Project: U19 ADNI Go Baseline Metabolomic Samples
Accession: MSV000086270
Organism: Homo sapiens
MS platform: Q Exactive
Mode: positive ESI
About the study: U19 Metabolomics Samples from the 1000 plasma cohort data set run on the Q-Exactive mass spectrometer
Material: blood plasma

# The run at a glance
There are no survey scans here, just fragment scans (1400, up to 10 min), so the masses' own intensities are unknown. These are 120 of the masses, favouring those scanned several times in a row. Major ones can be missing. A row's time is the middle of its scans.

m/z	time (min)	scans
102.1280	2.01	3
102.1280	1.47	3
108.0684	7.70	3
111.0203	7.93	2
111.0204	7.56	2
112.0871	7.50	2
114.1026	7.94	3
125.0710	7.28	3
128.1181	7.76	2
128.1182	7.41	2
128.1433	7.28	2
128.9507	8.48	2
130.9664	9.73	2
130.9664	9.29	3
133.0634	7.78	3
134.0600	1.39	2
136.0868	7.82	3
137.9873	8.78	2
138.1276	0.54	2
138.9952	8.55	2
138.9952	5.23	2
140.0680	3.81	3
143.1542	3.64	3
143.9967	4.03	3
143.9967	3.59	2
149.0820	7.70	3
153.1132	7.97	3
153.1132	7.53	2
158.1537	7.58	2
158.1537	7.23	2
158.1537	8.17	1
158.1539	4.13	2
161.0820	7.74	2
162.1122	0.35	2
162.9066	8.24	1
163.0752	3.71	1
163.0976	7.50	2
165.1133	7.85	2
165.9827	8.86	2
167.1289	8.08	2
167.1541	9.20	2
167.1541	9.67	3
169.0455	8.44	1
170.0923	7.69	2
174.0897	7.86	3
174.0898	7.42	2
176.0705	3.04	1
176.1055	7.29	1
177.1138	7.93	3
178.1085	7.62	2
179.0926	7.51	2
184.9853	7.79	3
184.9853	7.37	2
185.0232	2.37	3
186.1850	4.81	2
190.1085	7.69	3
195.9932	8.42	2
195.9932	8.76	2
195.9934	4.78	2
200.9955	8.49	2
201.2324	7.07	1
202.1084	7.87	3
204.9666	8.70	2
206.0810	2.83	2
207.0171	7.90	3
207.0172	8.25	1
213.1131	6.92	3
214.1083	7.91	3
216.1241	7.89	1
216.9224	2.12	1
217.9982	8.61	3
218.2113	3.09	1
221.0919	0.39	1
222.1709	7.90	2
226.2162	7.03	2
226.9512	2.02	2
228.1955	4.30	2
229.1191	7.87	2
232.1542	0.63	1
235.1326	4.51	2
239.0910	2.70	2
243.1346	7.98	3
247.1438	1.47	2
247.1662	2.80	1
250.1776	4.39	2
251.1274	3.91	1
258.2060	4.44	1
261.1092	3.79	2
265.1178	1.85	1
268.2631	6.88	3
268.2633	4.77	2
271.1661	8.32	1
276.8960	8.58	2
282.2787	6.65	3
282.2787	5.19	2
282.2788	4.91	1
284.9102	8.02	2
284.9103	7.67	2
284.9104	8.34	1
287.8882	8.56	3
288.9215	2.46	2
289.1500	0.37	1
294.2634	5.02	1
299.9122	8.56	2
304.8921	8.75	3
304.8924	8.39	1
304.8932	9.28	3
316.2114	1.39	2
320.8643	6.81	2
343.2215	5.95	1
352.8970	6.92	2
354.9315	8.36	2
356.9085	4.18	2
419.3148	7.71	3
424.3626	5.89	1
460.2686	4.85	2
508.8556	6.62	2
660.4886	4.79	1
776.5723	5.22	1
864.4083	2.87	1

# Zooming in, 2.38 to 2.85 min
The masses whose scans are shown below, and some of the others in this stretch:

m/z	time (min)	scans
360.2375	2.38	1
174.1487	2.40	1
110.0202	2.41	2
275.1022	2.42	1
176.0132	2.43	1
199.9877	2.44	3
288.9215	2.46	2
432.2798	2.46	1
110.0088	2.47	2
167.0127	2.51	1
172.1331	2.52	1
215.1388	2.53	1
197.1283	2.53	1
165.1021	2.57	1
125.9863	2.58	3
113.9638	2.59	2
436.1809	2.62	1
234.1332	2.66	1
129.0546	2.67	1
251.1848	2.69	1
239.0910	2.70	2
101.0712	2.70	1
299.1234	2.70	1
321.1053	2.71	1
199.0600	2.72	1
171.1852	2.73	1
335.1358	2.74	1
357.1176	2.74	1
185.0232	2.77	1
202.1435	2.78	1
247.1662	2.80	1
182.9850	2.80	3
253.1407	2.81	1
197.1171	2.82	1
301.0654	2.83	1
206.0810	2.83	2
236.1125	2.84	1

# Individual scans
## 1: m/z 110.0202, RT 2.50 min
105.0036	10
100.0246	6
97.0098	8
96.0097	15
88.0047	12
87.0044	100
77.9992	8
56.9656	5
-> Likely inorganic or metal-containing ion.

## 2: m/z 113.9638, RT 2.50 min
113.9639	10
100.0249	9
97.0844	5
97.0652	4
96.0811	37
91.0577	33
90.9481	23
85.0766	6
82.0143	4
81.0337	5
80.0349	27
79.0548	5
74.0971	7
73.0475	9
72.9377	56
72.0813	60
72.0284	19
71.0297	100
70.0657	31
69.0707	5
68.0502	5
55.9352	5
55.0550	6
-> Probably not a sample metabolite as such: iron adduct ion, FeC2H4NO+. A better scan would help confirm this.

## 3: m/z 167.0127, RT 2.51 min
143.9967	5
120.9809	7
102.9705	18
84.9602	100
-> Likely inorganic or metal-containing ion.

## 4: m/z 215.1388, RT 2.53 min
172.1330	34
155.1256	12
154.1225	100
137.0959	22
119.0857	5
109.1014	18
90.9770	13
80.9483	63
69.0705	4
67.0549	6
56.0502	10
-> Tentatively Dethiobiotin, CC1NC(=O)NC1CCCCCC(=O)O (C10H18N2O3, [M+H]+).
Candidates for C10H18N2O3 [M+H]+, with the chance of each:
  Dethiobiotin, CC1NC(=O)NC1CCCCCC(=O)O, p=0.61
  2-[1-[(carbamoylamino)methyl]cyclohexyl]acetic acid, NC(=O)NCC1(CC(=O)O)CCCCC1, p=0.10
  something else, p=0.29
Peaks:
  m/z 56.0502 C3H6N+
  m/z 67.0549 C5H7+
  m/z 69.0705 C5H9+
  m/z 109.1014 C8H13+
  m/z 119.0857 C9H11+
  m/z 137.0959 C9H13O+ (loss of CH6N2O2)
  m/z 154.1225 C9H16NO+ (loss of CH3NO2)
  m/z 172.1330 C9H18NO2+ (loss of HNCO)

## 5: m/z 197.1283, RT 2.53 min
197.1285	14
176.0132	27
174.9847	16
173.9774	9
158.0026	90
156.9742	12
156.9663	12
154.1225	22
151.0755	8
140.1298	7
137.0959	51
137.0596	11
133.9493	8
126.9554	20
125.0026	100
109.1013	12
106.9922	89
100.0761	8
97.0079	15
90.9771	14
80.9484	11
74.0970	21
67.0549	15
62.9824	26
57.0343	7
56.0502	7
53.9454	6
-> Tentative composition C10H17N2O2+. Some main peaks are unassigned, so the spectrum may be mixed.

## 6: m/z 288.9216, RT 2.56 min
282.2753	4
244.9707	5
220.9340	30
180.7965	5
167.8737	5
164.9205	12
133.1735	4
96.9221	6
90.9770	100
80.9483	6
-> Likely inorganic or metal-containing ion.

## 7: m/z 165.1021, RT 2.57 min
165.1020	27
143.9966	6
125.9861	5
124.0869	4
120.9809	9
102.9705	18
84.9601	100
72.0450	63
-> Tentative composition C9H13N2O+. Some main peaks are unassigned, so the spectrum may be mixed.

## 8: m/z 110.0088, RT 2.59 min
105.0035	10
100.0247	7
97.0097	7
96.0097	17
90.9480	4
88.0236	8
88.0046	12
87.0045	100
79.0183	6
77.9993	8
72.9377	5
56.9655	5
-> Probably not a sample metabolite as such: magnesium adduct ion, MgC3H4NO2+.

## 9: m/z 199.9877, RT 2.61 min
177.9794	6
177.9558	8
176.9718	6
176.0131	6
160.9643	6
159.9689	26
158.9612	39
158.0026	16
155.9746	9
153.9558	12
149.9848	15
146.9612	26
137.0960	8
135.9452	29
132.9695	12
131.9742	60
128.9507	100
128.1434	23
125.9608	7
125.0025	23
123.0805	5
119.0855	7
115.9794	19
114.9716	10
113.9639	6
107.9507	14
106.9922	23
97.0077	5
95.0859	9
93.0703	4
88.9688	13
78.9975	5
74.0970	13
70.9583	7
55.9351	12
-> Likely inorganic or metal-containing ion.

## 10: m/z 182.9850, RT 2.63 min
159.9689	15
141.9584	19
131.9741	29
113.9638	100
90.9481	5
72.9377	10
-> Likely inorganic or metal-containing ion.

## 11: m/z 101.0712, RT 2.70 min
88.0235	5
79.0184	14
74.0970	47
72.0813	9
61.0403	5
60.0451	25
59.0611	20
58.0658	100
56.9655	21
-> Likely formula C4H8N2O ([M+H]+, ion C4H9N2O+).
Peaks:
  m/z 58.0658 C3H8N+ (loss of HNCO)
  m/z 59.0611 C2H7N2+ (loss of C2H2O)
  m/z 60.0451 C2H6NO+ (loss of C2H3N)

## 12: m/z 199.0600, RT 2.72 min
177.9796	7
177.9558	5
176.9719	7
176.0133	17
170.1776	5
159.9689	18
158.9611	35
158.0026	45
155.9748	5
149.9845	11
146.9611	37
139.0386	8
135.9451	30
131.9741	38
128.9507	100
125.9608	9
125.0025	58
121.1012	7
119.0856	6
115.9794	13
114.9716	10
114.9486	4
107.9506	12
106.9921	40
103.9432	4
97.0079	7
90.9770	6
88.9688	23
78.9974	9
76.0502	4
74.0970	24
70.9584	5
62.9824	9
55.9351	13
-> Tentative composition C9H11O5+. This spectrum alone may not be enough to confirm it. Some main peaks are unassigned, so the spectrum may be mixed.

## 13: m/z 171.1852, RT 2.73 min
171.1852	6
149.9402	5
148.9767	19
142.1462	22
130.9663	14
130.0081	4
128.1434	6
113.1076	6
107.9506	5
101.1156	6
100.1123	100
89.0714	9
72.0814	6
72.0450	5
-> Likely formula C10H22N2 ([M+H]+, ion C10H23N2+).
Candidates for C10H22N2 [M+H]+, with the chance of each:
  N,N,N',N'-tetraethylethene-1,2-diamine, CCN(C=CN(CC)CC)CC, p=0.17
  something else, p=0.83
Peaks:
  m/z 72.0814 C4H10N+ (loss of C6H13N)
  m/z 100.1123 C6H14N+ (loss of C4H9N)
  m/z 113.1076 C6H13N2+ (loss of C4H10)
  m/z 128.1434 C8H18N+ (loss of C2H5N)
  m/z 171.1852 C10H23N2+ (precursor)

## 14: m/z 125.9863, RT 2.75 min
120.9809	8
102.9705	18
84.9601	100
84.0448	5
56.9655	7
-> Probably not a sample metabolite as such: calcium adduct ion, CaC3H4NO2+.

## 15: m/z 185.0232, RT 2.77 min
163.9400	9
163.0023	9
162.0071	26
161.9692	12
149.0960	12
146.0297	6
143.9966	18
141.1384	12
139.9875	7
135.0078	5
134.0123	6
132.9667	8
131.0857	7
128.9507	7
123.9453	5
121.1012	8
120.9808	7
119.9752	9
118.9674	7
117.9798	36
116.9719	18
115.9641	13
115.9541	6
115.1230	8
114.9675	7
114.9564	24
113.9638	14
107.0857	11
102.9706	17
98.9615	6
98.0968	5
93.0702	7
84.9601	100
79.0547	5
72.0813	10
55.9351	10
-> Likely inorganic or metal-containing ion.

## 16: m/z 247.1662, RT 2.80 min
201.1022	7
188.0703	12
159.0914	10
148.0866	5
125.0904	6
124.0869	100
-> Tentative composition C12H19N6+. A better scan would help confirm this.
Peaks:
  m/z 124.0869 C6H10N3+
  m/z 148.0866 C8H10N3+ (loss of C4H9N3)
  m/z 159.0914 C10H11N2+ (loss of C2H8N4)

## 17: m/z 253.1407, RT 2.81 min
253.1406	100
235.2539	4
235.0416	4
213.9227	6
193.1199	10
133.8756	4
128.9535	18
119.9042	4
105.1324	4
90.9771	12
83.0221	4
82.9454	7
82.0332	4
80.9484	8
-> Tentative composition C12H22NaO4+.

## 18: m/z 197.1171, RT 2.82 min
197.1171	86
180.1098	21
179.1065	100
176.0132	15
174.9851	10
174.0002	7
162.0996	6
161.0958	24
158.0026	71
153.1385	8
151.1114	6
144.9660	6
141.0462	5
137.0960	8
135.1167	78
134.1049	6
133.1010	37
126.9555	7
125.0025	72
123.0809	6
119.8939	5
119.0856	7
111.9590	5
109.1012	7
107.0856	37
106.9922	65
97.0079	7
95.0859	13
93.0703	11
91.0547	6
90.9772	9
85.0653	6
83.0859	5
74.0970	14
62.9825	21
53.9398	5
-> Likely Loliolide, CC1(C)CC(O)CC2(C)OC(=O)C=C12 (C11H16O3, [M+H]+).
Candidates for C11H16O3 [M+H]+, with the chance of each:
  Loliolide, CC1(C)CC(O)CC2(C)OC(=O)C=C12, p=0.77
  something else, p=0.23
Peaks:
  m/z 83.0859 C6H11+
  m/z 85.0653 C5H9O+
  m/z 91.0547 C7H7+
  m/z 93.0703 C7H9+
  m/z 95.0859 C7H11+
  m/z 107.0856 C8H11+ (loss of C3H6O3)
  m/z 109.1012 C8H13+ (loss of C3H4O3)
  m/z 119.0856 C9H11+ (loss of C2H6O3)
  m/z 123.0809 C8H11O+ (loss of C3H6O2)
  m/z 133.1010 C10H13+ (loss of CH2O2 + H2O)
  m/z 135.1167 C10H15+ (loss of CH2O3)
  m/z 137.0960 C9H13O+ (loss of C2H4O2)
  m/z 151.1114 C10H15O+ (loss of CH2O2)
  m/z 161.0958 C11H13O+ (loss of 2 H2O)
  m/z 179.1065 C11H15O2+ (loss of H2O)
  m/z 197.1171 C11H17O3+ (precursor)

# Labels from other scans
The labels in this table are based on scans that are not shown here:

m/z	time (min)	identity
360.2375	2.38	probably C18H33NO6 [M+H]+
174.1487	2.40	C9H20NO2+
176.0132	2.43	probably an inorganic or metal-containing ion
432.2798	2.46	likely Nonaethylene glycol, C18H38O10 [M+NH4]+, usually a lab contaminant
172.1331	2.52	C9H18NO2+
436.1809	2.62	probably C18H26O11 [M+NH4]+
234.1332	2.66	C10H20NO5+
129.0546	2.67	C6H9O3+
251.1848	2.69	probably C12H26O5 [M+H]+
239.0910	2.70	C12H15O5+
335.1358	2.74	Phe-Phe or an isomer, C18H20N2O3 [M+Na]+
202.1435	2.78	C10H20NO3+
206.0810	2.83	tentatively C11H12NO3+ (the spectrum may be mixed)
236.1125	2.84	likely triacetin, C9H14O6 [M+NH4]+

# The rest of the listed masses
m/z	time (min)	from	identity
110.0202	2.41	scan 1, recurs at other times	probably an inorganic or metal-containing ion (perhaps background, or a peak's tail)
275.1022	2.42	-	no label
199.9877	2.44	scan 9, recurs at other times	probably an inorganic or metal-containing ion (perhaps background, or a peak's tail)
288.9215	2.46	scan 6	probably an inorganic or metal-containing ion
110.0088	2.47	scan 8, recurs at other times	probably a magnesium adduct ion (perhaps background, or a peak's tail)
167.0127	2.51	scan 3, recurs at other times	probably an inorganic or metal-containing ion (perhaps background, or a peak's tail)
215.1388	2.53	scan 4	tentatively Dethiobiotin, C10H18N2O3 [M+H]+
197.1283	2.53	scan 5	tentatively C10H17N2O2+ (the spectrum may be mixed)
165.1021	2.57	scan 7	tentatively C9H13N2O+ (the spectrum may be mixed)
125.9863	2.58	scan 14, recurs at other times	probably a calcium adduct ion (perhaps background, or a peak's tail)
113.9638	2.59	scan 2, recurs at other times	probably an iron adduct ion (perhaps background, or a peak's tail)
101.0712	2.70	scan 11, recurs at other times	probably C4H8N2O [M+H]+ (perhaps background, or a peak's tail)
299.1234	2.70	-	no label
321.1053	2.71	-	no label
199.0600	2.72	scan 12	tentatively C9H11O5+ (the spectrum may be mixed)
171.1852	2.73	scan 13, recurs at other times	probably C10H22N2 [M+H]+ (perhaps background, or a peak's tail)
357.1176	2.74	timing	probably [M+2Na-H]+ of the molecule that gives 335.1358 (Phe-Phe or an isomer)
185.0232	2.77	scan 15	probably an inorganic or metal-containing ion
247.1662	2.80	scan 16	tentatively C12H19N6+
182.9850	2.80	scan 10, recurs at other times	probably an inorganic or metal-containing ion (perhaps background, or a peak's tail)
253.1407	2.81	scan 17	tentatively C12H22NaO4+
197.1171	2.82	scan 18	likely Loliolide, C11H16O3 [M+H]+
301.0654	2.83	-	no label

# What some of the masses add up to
- At 2.74 min, 2 masses probably come from one molecule, Phe-Phe or an isomer (C18H20N2O3): 335.1358 [M+Na]+ and 357.1176 [M+2Na-H]+.